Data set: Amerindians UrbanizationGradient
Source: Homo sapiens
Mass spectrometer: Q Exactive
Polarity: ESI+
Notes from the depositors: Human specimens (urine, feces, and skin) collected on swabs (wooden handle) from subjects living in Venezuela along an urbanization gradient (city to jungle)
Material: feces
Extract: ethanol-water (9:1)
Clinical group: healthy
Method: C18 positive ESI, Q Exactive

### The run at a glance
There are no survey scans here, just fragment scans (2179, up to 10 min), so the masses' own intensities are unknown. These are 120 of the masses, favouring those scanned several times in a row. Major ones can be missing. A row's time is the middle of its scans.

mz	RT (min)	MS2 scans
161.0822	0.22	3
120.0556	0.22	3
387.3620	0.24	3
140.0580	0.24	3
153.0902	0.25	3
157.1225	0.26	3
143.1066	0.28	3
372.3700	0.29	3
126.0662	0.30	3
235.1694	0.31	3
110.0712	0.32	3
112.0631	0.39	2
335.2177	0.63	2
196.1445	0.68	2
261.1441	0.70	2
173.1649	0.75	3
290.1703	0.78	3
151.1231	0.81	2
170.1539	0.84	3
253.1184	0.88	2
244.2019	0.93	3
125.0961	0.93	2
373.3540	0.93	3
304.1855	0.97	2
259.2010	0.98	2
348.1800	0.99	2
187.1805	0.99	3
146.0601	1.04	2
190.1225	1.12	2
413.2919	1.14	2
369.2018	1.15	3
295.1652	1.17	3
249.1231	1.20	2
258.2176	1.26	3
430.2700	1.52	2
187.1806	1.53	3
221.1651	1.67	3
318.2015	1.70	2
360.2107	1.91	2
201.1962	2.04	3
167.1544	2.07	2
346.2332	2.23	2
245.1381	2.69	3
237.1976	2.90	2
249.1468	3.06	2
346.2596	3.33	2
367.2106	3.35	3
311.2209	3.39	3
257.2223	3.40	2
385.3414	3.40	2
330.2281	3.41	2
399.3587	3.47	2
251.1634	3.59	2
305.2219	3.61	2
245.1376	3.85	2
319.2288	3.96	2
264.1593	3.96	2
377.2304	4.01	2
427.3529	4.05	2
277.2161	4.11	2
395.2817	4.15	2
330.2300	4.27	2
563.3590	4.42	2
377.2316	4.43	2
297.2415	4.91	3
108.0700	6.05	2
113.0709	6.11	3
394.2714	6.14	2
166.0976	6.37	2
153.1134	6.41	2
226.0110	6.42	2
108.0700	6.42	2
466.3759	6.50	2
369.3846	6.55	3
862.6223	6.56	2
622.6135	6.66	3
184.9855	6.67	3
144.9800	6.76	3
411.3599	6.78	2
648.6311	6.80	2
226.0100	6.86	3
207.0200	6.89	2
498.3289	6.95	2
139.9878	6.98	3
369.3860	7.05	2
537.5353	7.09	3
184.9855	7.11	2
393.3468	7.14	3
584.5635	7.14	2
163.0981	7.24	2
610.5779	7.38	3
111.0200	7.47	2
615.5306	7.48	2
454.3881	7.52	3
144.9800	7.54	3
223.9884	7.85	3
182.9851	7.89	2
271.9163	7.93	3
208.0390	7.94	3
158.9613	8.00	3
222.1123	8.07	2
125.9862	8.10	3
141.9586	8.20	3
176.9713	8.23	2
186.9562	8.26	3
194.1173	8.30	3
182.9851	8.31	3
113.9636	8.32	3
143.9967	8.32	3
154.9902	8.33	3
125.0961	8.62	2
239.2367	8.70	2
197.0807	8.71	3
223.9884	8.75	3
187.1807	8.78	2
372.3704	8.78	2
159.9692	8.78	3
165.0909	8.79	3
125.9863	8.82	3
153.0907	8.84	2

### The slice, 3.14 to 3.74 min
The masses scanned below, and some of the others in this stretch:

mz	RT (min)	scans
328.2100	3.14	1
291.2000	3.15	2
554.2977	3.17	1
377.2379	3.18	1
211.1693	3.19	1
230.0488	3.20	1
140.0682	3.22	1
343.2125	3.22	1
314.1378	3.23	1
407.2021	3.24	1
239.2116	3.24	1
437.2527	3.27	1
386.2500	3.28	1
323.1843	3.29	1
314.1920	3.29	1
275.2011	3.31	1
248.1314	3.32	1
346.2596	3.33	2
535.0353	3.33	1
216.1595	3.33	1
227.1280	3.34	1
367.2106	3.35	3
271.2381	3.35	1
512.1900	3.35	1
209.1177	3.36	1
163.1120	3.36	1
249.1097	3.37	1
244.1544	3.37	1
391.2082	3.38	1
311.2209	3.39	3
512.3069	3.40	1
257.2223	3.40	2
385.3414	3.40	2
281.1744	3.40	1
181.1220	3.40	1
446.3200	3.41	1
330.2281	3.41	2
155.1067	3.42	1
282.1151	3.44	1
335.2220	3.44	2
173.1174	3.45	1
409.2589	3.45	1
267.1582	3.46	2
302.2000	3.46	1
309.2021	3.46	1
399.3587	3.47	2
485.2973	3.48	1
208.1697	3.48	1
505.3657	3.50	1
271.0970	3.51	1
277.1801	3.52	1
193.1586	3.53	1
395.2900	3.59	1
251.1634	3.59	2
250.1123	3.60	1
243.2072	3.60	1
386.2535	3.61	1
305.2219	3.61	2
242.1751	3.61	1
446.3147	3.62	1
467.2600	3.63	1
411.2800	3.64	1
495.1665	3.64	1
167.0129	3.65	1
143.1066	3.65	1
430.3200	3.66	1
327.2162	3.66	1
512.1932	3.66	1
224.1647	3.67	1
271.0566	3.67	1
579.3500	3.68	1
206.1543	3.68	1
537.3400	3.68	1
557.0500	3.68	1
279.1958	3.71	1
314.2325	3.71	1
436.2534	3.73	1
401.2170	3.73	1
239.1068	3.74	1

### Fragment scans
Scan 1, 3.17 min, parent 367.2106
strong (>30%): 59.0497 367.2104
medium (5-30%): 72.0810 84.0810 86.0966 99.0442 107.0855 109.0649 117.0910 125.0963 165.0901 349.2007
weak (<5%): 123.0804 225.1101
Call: Neutral losses: H2O to 349.2007. By mass alone: 107.0855 C8H11+, 86.0966 C5H12N+, 84.0810 C5H10N+, 72.0810 C4H10N+, 59.0497 C3H7O+. Possible markers: 86.0966 (leucine or isoleucine immonium). Ranked ion formulas (unconfirmed): C19H28N4NaO2+ 0.08. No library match.

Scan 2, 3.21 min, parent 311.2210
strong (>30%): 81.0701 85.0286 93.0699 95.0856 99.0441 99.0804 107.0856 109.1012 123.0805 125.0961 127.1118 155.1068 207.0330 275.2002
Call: Neutral losses: 2 H2O to 275.2002. By mass alone: 109.1012 C8H13+, 107.0856 C8H11+, 95.0856 C7H11+, 93.0699 C7H9+, 85.0286 C4H5O2+, 81.0701 C6H9+. No formula scored well. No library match.

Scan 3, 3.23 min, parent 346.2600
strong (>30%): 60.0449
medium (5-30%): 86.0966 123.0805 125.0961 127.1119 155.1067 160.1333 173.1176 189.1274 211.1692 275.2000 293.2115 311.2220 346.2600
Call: Tentative composition C18H36NO5+. (p = 0.84).
Peak assignments:
- 346.2600 = precursor
- 311.2220 = C18H31O4+ (H2O + NH3 lost)
- 293.2115 = C18H29O3+ (2 H2O + NH3 lost)
- 275.2000 = C18H27O2+
- 211.1692 = C13H23O2+ (C5H13NO3 lost)
- 189.1274 = C13H17O+
- 173.1176 = C9H17O3+ (C9H19NO2 lost)
- 160.1333 = C8H18NO2+ (C10H18O3 lost)
- 155.1067 = C9H15O2+ (C9H21NO3 lost)
- 127.1119 = C8H15O+
- 125.0961 = C8H13O+
- 123.0805 = C8H11O+
- 86.0966 = C5H12N+
- 60.0449 = C2H6NO+

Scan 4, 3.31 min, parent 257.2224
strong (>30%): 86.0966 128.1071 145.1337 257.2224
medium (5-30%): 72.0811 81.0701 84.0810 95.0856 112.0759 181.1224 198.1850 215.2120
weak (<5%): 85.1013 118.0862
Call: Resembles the [M+H]+ spectrum of a known compound (CCC(=O)NCCCCCNC(C)=O, m/z 201.1598); the precursor differs by +C4H8. Ion C14H29N2O2+, neutral C14H28N2O2. The link is tentative.
Peak assignments:
- 257.2224 = precursor
- 215.2120 = C12H27N2O+ (C2H2O lost)
- 198.1850 = C12H24NO+ (C2H5NO lost)
- 145.1337 = C7H17N2O+ (C7H12O lost)
- 128.1071 = C7H14NO+ (C7H15NO lost)
- 86.0966 = C5H12N+ (C9H17NO2 lost)
- 84.0810 = C5H10N+ (C9H19NO2 lost)
- 72.0811 = C4H10N+ (C10H19NO2 lost)

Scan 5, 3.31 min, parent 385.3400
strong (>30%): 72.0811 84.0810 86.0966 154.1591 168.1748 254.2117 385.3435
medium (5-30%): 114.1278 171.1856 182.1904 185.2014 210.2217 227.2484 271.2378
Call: Tentative composition C22H45N2O3+. This scan alone may not settle the call. (p = 0.75).
Peak assignments:
- 385.3435 = precursor
- 271.2378 = C15H31N2O2+ (C7H14O lost)
- 254.2117 = C15H28NO2+ (C7H17NO lost)
- 227.2484 = C14H31N2+ (C8H14O3 lost)
- 210.2217 = C14H28N+ (C8H17NO3 lost)
- 185.2014 = C11H25N2+
- 182.1904 = C12H24N+
- 171.1856 = C10H23N2+
- 168.1748 = C11H22N+
- 154.1591 = C10H20N+
- 114.1278 = C7H16N+
- 86.0966 = C5H12N+
- 84.0810 = C5H10N+
- 72.0811 = C4H10N+

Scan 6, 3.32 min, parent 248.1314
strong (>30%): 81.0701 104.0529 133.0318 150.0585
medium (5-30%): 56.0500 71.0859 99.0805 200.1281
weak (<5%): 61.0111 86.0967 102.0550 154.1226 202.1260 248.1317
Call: Putatively Met-C6:0 (C11H21NO3S, [M+H]+): CSCCC(NC(=O)CCCCC)C(=O)O.
Peak assignments:
- 248.1317 = precursor
- 202.1260 = C10H20NOS+ (CH2O2 lost)
- 200.1281 = C10H18NO3+ (CH4S lost)
- 154.1226 = C9H16NO+ (C2H6O2S lost)
- 150.0585 = C5H12NO2S+ (*NC(CCSC)C(=O)O)
- 133.0318 = C5H9O2S+ (*C(CCSC)C(=O)O)
- 104.0529 = C4H10NS+ (C7H12O3 lost)
- 102.0550 = C4H8NO2+ (C7H14OS lost)
- 99.0805 = C6H11O+ (*C(=O)CCCCC)
- 86.0967 = C5H12N+ (C6H10O3S lost)
- 81.0701 = C6H9+ (C5H13NO3S lost)
- 71.0859 = C5H11+ (*CCCCC)
- 61.0111 = C2H5S+ (C9H17NO3 lost)
- 56.0500 = C3H6N+ (C8H16O3S lost)

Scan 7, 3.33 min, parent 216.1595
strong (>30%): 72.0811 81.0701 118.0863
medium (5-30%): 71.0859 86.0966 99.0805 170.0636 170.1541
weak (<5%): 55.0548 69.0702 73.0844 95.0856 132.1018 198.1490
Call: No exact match. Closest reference: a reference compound, CCCCCCCCCC(=O)N=C(C(=O)O)C(C)C ([M+H]+ 270.2064), shifted by -54.0470 (-C4H6). So [M+H]+ of C11H21NO3. Treat the relationship as a lead only.
Peak assignments:
- 170.1541 = C10H20NO+ (CH2O2 lost)
- 118.0863 = C5H12NO2+ (C6H10O lost)
- 99.0805 = C6H11O+ (C5H11NO2 lost)
- 95.0856 = C7H11+ (C4H11NO3 lost)
- 81.0701 = C6H9+ (C5H13NO3 lost)
- 72.0811 = C4H10N+ (C7H12O3 lost)
- 69.0702 = C5H9+ (C6H13NO3 lost)
- 55.0548 = C4H7+ (C7H15NO3 lost)

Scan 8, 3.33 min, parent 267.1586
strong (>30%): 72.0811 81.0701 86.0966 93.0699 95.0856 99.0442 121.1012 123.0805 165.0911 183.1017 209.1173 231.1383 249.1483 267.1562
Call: Neutral losses: H2O to 249.1483, 2 H2O to 231.1383. By mass alone: 95.0856 C7H11+, 93.0699 C7H9+, 86.0966 C5H12N+, 81.0701 C6H9+, 72.0811 C4H10N+. Possible markers: 86.0966 (leucine or isoleucine immonium). No formula scored well. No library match.

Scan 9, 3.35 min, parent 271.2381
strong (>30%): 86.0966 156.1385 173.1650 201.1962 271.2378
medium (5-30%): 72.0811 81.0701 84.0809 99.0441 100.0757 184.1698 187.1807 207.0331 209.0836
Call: C15H31N2O2+; most likely C15H30N2O2 as [M+H]+. No structure assigned. (p = 0.96).
Peak assignments:
- 271.2378 = precursor
- 201.1962 = C11H25N2O+ (C4H6O lost)
- 187.1807 = C10H23N2O+ (C5H8O lost)
- 184.1698 = C11H22NO+ (C4H9NO lost)
- 173.1650 = C9H21N2O+ (C6H10O lost)
- 156.1385 = C9H18NO+ (C6H13NO lost)
- 100.0757 = C5H10NO+ (C10H21NO lost)
- 99.0441 = C5H7O2+ (C10H24N2 lost)
- 86.0966 = C5H12N+ (C10H19NO2 lost)
- 84.0809 = C5H10N+ (C10H21NO2 lost)
- 81.0701 = C6H9+ (C9H22N2O2 lost)
- 72.0811 = C4H10N+ (C11H21NO2 lost)
Possible structures for C15H30N2O2 [M+H]+ (probability):
- CCCC(=O)NCCCCCNC(=O)CCC(C)C (in silico), p=10%
- CC(C)CCC(=O)NCCCCCNC(=O)C(C)C (in silico), p=5%
- CCCCCC(=O)NCCCCCNC(=O)CCC (in silico), p=4%
- N-[5-(butanoylamino)pentyl]-3,3-dimethylbutanamide, CCCC(=O)NCCCCCNC(=O)CC(C)(C)C, p=3%
- other, p=78%

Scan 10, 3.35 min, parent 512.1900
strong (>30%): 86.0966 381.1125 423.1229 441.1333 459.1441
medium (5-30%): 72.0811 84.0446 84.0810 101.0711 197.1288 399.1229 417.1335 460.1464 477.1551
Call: By mass alone: 101.0711 C4H9N2O+, 86.0966 C5H12N+, 84.0810 C5H10N+, 84.0446 C4H6NO+, 72.0811 C4H10N+. Possible markers: 86.0966 (leucine or isoleucine immonium). No formula scored well. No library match.

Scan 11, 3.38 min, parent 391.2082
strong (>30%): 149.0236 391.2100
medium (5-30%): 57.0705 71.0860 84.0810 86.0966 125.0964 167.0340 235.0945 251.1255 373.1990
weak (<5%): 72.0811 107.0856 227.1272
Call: Neutral losses: H2O to 373.1990. By mass alone: 125.0964 C8H13O+, 107.0856 C8H11+, 86.0966 C5H12N+, 84.0810 C5H10N+, 72.0811 C4H10N+, 71.0860 C5H11+, 57.0705 C4H9+. No formula scored well. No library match.

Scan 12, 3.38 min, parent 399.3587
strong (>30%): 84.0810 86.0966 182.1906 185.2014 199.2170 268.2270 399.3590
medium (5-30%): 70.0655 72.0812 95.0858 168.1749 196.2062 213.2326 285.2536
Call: C23H47N2O3+; most likely C23H46N2O3 as [M+H]+. No structure assigned. (p = 0.77).
Peak assignments:
- 399.3590 = precursor
- 285.2536 = C16H33N2O2+ (C7H14O lost)
- 268.2270 = C16H30NO2+ (C7H17NO lost)
- 213.2326 = C13H29N2+ (C10H18O3 lost)
- 199.2170 = C12H27N2+
- 196.2062 = C13H26N+
- 185.2014 = C11H25N2+
- 182.1906 = C12H24N+
- 168.1749 = C11H22N+
- 95.0858 = C7H11+
- 86.0966 = C5H12N+
- 84.0810 = C5H10N+
- 72.0812 = C4H10N+
- 70.0655 = C4H8N+

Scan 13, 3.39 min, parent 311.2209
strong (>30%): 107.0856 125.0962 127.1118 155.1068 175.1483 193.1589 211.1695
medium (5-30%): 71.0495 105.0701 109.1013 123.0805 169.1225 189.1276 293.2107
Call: Ion formula C18H31O4+; adduct and structure open. (p = 1.00).
Peak assignments:
- 293.2107 = C18H29O3+ (H2O lost)
- 211.1695 = C13H23O2+ (C5H8O2 lost)
- 193.1589 = C13H21O+ (C5H10O3 lost)
- 175.1483 = C13H19+ (C5H12O4 lost)
- 169.1225 = C10H17O2+ (C8H14O2 lost)
- 155.1068 = C9H15O2+ (C9H16O2 lost)
- 127.1118 = C8H15O+ (C10H16O3 lost)
- 125.0962 = C8H13O+ (C10H18O3 lost)
- 123.0805 = C8H11O+ (C10H20O3 lost)
- 109.1013 = C8H13+
- 107.0856 = C8H11+
- 105.0701 = C8H9+
- 71.0495 = C4H7O+

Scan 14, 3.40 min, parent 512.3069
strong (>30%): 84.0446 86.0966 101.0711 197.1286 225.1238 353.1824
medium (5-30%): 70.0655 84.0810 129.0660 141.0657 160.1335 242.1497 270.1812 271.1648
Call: By mass alone: 141.0657 C6H9N2O2+, 129.0660 C5H9N2O2+, 101.0711 C4H9N2O+, 86.0966 C5H12N+, 84.0810 C5H10N+, 84.0446 C4H6NO+, 70.0655 C4H8N+. Possible markers: 86.0966 (leucine or isoleucine immonium), 84.0446 (glutamate or glutamine fragment). No formula scored well. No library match.

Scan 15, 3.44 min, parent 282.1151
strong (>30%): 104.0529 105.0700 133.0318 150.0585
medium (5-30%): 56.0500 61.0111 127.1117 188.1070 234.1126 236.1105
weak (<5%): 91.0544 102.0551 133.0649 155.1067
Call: C14H20NO3S+; most likely C14H19NO3S as [M+H]+. No structure assigned. (p = 0.99). Class: Carboxylic acids and derivatives.
Peak assignments:
- 236.1105 = C13H18NOS+ (CH2O2 lost)
- 234.1126 = C13H16NO3+ (CH4S lost)
- 188.1070 = C12H14NO+ (C2H6O2S lost)
- 150.0585 = C5H12NO2S+ (C9H8O lost)
- 133.0318 = C5H9O2S+ (C9H11NO lost)
- 127.1117 = C8H15O+ (C6H5NO2S lost)
- 105.0700 = C8H9+ (C6H11NO3S lost)
- 104.0529 = C4H10NS+ (C10H10O3 lost)
- 102.0551 = C4H8NO2+ (C10H12OS lost)
- 91.0544 = C7H7+ (C7H13NO3S lost)
- 61.0111 = C2H5S+
- 56.0500 = C3H6N+

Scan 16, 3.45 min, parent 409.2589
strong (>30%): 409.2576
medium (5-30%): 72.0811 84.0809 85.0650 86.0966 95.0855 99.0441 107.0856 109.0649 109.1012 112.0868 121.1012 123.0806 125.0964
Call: By mass alone: 125.0964 C8H13O+, 112.0868 C5H10N3+, 109.1012 C8H13+, 107.0856 C8H11+, 95.0855 C7H11+, 86.0966 C5H12N+, 85.0650 C5H9O+, 84.0809 C5H10N+, 72.0811 C4H10N+. Possible markers: 86.0966 (leucine or isoleucine immonium), 84.0809 (lysine or pipecolate immonium). Ranked ion formulas (unconfirmed): C24H33N4O2+ 0.16. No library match.

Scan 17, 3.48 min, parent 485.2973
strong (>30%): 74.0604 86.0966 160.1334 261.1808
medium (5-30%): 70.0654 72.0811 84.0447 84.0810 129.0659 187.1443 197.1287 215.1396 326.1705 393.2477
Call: By mass alone: 129.0659 C5H9N2O2+, 86.0966 C5H12N+, 84.0810 C5H10N+, 84.0447 C4H6NO+, 74.0604 C3H8NO+, 72.0811 C4H10N+, 70.0654 C4H8N+. Possible markers: 86.0966 (leucine or isoleucine immonium). Ranked ion formulas (unconfirmed): C23H41N4O7+ 0.11. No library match.

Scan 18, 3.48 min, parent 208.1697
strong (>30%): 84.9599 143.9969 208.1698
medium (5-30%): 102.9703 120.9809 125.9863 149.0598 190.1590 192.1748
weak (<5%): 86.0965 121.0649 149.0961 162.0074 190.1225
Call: Tentative composition C13H22NO+. The call may need more than this one scan. Much of the strong signal is not assigned to this ion.

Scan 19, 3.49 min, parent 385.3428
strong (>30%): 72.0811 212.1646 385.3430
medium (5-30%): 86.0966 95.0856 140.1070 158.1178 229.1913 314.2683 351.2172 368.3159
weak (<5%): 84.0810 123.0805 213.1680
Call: C22H45N2O3+; most likely C22H44N2O3 as [M+H]+. No structure assigned. (p = 0.82).
Peak assignments:
- 385.3430 = precursor
- 368.3159 = C22H42NO3+ (NH3 lost)
- 314.2683 = C18H36NO3+ (C4H9N lost)
- 229.1913 = C12H25N2O2+ (C10H20O lost)
- 212.1646 = C12H22NO2+ (C10H23NO lost)
- 158.1178 = C8H16NO2+
- 140.1070 = C8H14NO+
- 123.0805 = C8H11O+
- 95.0856 = C7H11+
- 86.0966 = C5H12N+
- 84.0810 = C5H10N+
- 72.0811 = C4H10N+

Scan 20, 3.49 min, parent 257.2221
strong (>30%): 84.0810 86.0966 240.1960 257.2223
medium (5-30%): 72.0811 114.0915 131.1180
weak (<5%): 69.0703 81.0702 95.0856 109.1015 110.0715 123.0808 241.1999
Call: C14H29N2O2+; most likely C14H28N2O2 as [M+H]+. No structure assigned. (p = 0.86).
Peak assignments:
- 257.2223 = precursor
- 240.1960 = C14H26NO2+ (NH3 lost)
- 131.1180 = C6H15N2O+ (C8H14O lost)
- 114.0915 = C6H12NO+ (C8H17NO lost)
- 109.1015 = C8H13+ (C6H16N2O2 lost)
- 95.0856 = C7H11+ (C7H18N2O2 lost)
- 86.0966 = C5H12N+ (C9H17NO2 lost)
- 84.0810 = C5H10N+ (C9H19NO2 lost)
- 81.0702 = C6H9+ (C8H20N2O2 lost)
- 72.0811 = C4H10N+ (C10H19NO2 lost)

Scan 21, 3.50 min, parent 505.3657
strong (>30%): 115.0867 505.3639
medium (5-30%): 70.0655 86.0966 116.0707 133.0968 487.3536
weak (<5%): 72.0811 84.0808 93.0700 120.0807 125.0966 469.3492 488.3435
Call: C29H49N2O5+; most likely C29H48N2O5 as [M+H]+. No structure assigned. (p = 0.87).
Peak assignments:
- 505.3639 = precursor
- 487.3536 = C29H47N2O4+ (H2O lost)
- 133.0968 = C5H13N2O2+
- 116.0707 = C5H10NO2+
- 115.0867 = C5H11N2O+
- 86.0966 = C5H12N+
- 72.0811 = C4H10N+
- 70.0655 = C4H8N+
Possible structures for C29H48N2O5 [M+H]+ (probability):
- CC(CCC(=O)NC(CCCN)C(=O)O)C1CCC2C3C(O)CC4CC(=O)CCC4(C)C3CCC12C (in silico), p=14%
- other, p=86%

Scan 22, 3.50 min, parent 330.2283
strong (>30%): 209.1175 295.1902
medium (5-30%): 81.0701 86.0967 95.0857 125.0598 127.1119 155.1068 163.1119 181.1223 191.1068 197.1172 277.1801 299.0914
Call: C17H32NO5+; most likely C17H28O5 as [M+NH4]+. No structure assigned. (p = 0.97).
Peak assignments:
- 295.1902 = C17H27O4+ (H2O + NH3 lost)
- 277.1801 = C17H25O3+ (2 H2O + NH3 lost)
- 197.1172 = C11H17O3+ (C6H15NO2 lost)
- 181.1223 = C11H17O2+ (C6H15NO3 lost)
- 163.1119 = C11H15O+
- 155.1068 = C9H15O2+ (C8H17NO3 lost)
- 127.1119 = C8H15O+
- 125.0598 = C7H9O2+
- 95.0857 = C7H11+
- 81.0701 = C6H9+

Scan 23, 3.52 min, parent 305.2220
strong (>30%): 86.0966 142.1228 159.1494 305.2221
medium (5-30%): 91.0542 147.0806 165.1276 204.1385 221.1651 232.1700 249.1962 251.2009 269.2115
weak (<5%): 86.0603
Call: Tentative composition C18H29N2O2+. (p = 0.57).
Peak assignments:
- 305.2221 = precursor
- 251.2009 = C16H27O2+ (C2H2N2 lost)
- 249.1962 = C15H25N2O+ (C3H4O lost)
- 232.1700 = C15H22NO+ (C3H7NO lost)
- 221.1651 = C13H21N2O+ (C5H8O lost)
- 204.1385 = C13H18NO+ (C5H11NO lost)
- 165.1276 = C11H17O+ (C7H12N2O lost)
- 159.1494 = C8H19N2O+ (C10H10O lost)
- 147.0806 = C10H11O+ (C8H18N2O lost)
- 142.1228 = C8H16NO+ (C10H13NO lost)
- 91.0542 = C7H7+
- 86.0966 = C5H12N+
- 86.0603 = C4H8NO+

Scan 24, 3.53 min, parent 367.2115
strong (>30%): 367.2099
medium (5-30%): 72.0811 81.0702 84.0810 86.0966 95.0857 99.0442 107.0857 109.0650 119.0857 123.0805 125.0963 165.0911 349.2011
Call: Neutral losses: H2O to 349.2011. By mass alone: 119.0857 C9H11+, 107.0857 C8H11+, 95.0857 C7H11+, 86.0966 C5H12N+, 84.0810 C5H10N+, 81.0702 C6H9+, 72.0811 C4H10N+. Possible markers: 86.0966 (leucine or isoleucine immonium), 84.0810 (lysine or pipecolate immonium). No formula scored well. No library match.

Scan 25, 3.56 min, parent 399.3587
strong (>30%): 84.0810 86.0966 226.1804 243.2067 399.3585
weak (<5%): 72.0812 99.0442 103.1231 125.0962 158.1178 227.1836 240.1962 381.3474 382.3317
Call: Tentative composition C23H47N2O3+. This scan alone may not settle the call. (p = 0.75).
Peak assignments:
- 399.3585 = precursor
- 382.3317 = C23H44NO3+ (NH3 lost)
- 243.2067 = C13H27N2O2+ (C10H20O lost)
- 226.1804 = C13H24NO2+ (C10H23NO lost)
- 103.1231 = C5H15N2+
- 86.0966 = C5H12N+
- 84.0810 = C5H10N+

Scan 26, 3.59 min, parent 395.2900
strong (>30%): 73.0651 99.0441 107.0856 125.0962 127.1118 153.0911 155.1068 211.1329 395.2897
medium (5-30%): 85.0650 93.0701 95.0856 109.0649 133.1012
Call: Level 4: C22H38N2O4 | [M+H]+.
Peak assignments:
- 395.2897 = precursor
- 211.1329 = C12H19O3+ (C10H20N2O lost)
- 155.1068 = C9H15O2+
- 153.0911 = C9H13O2+
- 133.1012 = C10H13+
- 127.1118 = C8H15O+
- 125.0962 = C8H13O+
- 109.0649 = C7H9O+
- 107.0856 = C8H11+
- 99.0441 = C5H7O2+
- 95.0856 = C7H11+
- 93.0701 = C7H9+
- 85.0650 = C5H9O+
- 73.0651 = C4H9O+

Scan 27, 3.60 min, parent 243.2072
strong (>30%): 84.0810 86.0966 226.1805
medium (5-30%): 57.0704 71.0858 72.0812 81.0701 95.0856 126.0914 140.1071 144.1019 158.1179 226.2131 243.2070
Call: Tentative composition C13H27N2O2+. (p = 0.79).
Peak assignments:
- 243.2070 = precursor
- 226.1805 = C13H24NO2+ (NH3 lost)
- 158.1179 = C8H16NO2+ (C5H11N lost)
- 144.1019 = C7H14NO2+ (C6H13N lost)
- 140.1071 = C8H14NO+ (C5H13NO lost)
- 126.0914 = C7H12NO+ (C6H15NO lost)
- 95.0856 = C7H11+ (C6H16N2O2 lost)
- 86.0966 = C5H12N+ (C8H15NO2 lost)
- 84.0810 = C5H10N+ (C8H17NO2 lost)
- 81.0701 = C6H9+ (C7H18N2O2 lost)
- 72.0812 = C4H10N+ (C9H17NO2 lost)
- 71.0858 = C5H11+ (C8H16N2O2 lost)
- 57.0704 = C4H9+ (C9H18N2O2 lost)

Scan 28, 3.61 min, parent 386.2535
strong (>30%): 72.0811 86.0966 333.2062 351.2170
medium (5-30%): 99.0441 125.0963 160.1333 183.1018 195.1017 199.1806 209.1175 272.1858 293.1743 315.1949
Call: Tentative composition C20H36NO6+. (p = 0.85).
Peak assignments:
- 351.2170 = C20H31O5+ (H2O + NH3 lost)
- 333.2062 = C20H29O4+ (2 H2O + NH3 lost)
- 315.1949 = C20H27O3+
- 293.1743 = C17H25O4+
- 272.1858 = C14H26NO4+ (C6H10O2 lost)
- 209.1175 = C12H17O3+ (C8H19NO3 lost)
- 195.1017 = C11H15O3+ (C9H21NO3 lost)
- 183.1018 = C10H15O3+
- 160.1333 = C8H18NO2+
- 125.0963 = C8H13O+
- 99.0441 = C5H7O2+

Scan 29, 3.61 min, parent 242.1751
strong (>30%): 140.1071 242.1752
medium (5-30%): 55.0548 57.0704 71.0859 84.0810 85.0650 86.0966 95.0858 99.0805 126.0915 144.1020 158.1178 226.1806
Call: Ion formula C13H24NO3+; adduct and structure open. (p = 0.98).
Peak assignments:
- 242.1752 = precursor
- 158.1178 = C8H16NO2+ (C5H8O lost)
- 144.1020 = C7H14NO2+ (C6H10O lost)
- 140.1071 = C8H14NO+ (C5H10O2 lost)
- 126.0915 = C7H12NO+ (C6H12O2 lost)
- 99.0805 = C6H11O+ (C7H13NO2 lost)
- 95.0858 = C7H11+ (C6H13NO3 lost)
- 86.0966 = C5H12N+ (C8H12O3 lost)
- 85.0650 = C5H9O+ (C8H15NO2 lost)
- 84.0810 = C5H10N+ (C8H14O3 lost)
- 71.0859 = C5H11+ (C8H13NO3 lost)
- 57.0704 = C4H9+ (C9H15NO3 lost)
- 55.0548 = C4H7+ (C9H17NO3 lost)

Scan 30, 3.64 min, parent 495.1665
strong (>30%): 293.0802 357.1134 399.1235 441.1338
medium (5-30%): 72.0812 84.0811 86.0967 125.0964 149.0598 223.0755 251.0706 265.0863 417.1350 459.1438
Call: Neutral losses: 3 H2O to 441.1338. By mass alone: 125.0964 C8H13O+, 86.0967 C5H12N+, 84.0811 C5H10N+, 72.0812 C4H10N+. Possible markers: 86.0967 (leucine or isoleucine immonium), 84.0811 (lysine or pipecolate immonium). No formula scored well. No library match.

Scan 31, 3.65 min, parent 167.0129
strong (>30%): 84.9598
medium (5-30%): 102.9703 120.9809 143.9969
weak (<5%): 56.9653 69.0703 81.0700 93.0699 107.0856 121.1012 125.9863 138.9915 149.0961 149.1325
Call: Likely inorganic or metal-containing ion. (p = 0.80)

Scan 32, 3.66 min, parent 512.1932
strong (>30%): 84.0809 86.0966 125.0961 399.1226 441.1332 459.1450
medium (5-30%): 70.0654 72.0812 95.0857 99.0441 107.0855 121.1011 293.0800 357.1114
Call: By mass alone: 107.0855 C8H11+, 95.0857 C7H11+, 86.0966 C5H12N+, 84.0809 C5H10N+, 72.0812 C4H10N+, 70.0654 C4H8N+. Possible markers: 84.0809 (lysine or pipecolate immonium), 70.0654 (proline immonium). Ranked ion formulas (unconfirmed): C27H30NO9+ 0.15. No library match.

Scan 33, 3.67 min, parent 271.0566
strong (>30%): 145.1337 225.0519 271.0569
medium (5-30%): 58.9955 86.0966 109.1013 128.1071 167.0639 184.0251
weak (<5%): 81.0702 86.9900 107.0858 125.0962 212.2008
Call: Neutral losses: CH2O2 to 225.0519. By mass alone: 81.0702 C6H9+. No formula scored well. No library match.

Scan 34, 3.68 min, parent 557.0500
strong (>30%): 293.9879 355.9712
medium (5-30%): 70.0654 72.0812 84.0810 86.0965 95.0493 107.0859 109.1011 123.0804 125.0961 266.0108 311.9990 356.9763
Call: By mass alone: 109.1011 C8H13+, 107.0859 C8H11+, 86.0965 C5H12N+, 84.0810 C5H10N+, 72.0812 C4H10N+, 70.0654 C4H8N+. Possible markers: 86.0965 (leucine or isoleucine immonium). No formula scored well. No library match.

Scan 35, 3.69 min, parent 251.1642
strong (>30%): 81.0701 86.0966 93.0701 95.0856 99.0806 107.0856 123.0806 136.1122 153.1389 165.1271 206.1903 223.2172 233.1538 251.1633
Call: Neutral losses: H2O to 233.1538. By mass alone: 107.0856 C8H11+, 95.0856 C7H11+, 93.0701 C7H9+, 86.0966 C5H12N+, 81.0701 C6H9+. Possible markers: 86.0966 (leucine or isoleucine immonium). No formula scored well. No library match.

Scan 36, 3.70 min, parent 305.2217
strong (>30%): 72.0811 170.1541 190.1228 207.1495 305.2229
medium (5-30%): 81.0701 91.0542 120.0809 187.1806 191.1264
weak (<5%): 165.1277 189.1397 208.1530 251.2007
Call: Tentative composition C18H29N2O2+. (p = 0.52).
Peak assignments:
- 305.2229 = precursor
- 251.2007 = C16H27O2+ (C2H2N2 lost)
- 207.1495 = C12H19N2O+ (C6H10O lost)
- 190.1228 = C12H16NO+ (C6H13NO lost)
- 189.1397 = C12H17N2+ (C6H12O2 lost)
- 187.1806 = C10H23N2O+ (C8H6O lost)
- 170.1541 = C10H20NO+ (C8H9NO lost)
- 165.1277 = C11H17O+ (C7H12N2O lost)
- 120.0809 = C8H10N+ (C10H19NO2 lost)
- 91.0542 = C7H7+
- 81.0701 = C6H9+
- 72.0811 = C4H10N+
Possible structures for C18H28N2O2 [M+H]+ (probability):
- CC(C)(C)CC(=O)NCCCC(=O)NCCc1ccccc1, p=15%
- other, p=85%

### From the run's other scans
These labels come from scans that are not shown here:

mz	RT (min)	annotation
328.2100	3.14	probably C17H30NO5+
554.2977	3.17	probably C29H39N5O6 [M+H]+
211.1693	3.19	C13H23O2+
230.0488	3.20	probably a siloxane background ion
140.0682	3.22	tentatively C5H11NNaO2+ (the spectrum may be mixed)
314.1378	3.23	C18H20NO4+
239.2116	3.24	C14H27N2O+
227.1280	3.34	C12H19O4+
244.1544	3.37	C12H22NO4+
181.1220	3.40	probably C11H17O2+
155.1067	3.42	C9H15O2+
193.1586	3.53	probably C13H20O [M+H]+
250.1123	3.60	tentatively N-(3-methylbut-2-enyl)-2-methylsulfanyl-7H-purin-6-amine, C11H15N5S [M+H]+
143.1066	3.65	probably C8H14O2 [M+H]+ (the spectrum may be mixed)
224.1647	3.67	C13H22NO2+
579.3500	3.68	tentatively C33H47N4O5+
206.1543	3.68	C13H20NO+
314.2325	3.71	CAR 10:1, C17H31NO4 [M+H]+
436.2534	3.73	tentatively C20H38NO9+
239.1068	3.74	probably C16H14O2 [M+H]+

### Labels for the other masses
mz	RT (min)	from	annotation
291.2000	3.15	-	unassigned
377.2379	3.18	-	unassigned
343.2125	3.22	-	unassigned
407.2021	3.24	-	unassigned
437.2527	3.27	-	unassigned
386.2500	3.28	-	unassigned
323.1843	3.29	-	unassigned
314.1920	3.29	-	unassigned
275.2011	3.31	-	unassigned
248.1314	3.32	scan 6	putatively Met-C6:0, C11H21NO3S [M+H]+
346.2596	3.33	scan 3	tentatively C18H36NO5+
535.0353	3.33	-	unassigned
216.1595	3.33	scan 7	probably C11H21NO3 [M+H]+
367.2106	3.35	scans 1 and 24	unassigned
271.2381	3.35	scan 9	probably C15H30N2O2 [M+H]+
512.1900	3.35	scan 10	unassigned
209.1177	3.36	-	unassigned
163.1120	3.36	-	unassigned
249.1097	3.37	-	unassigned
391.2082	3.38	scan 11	unassigned
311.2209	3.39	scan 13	C18H31O4+
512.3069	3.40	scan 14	unassigned
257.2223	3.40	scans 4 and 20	probably C14H28N2O2 [M+H]+
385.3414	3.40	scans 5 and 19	probably C22H44N2O3 [M+H]+
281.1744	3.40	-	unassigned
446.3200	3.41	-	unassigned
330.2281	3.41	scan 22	probably C17H28O5 [M+NH4]+
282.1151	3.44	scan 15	probably C14H19NO3S [M+H]+
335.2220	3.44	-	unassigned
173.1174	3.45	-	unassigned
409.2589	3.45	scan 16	unassigned
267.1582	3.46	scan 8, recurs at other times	unassigned (perhaps background, or a peak's tail)
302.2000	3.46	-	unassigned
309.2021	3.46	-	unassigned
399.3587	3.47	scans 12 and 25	probably C23H46N2O3 [M+H]+
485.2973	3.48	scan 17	unassigned
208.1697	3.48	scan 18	tentatively C13H22NO+ (the spectrum may be mixed)
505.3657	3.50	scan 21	probably C29H48N2O5 [M+H]+
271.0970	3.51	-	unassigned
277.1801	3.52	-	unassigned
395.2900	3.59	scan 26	probably C22H38N2O4 [M+H]+
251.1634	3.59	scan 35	unassigned
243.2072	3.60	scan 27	tentatively C13H27N2O2+
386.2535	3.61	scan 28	tentatively C20H36NO6+
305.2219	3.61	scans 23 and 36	tentatively C18H29N2O2+
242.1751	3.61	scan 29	C13H24NO3+
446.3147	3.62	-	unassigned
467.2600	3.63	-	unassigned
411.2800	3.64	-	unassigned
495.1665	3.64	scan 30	unassigned
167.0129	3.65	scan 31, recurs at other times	probably an inorganic or metal-containing ion (perhaps background, or a peak's tail)
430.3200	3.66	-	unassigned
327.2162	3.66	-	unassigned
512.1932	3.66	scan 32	unassigned
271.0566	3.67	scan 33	unassigned
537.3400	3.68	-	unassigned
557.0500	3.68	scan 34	unassigned
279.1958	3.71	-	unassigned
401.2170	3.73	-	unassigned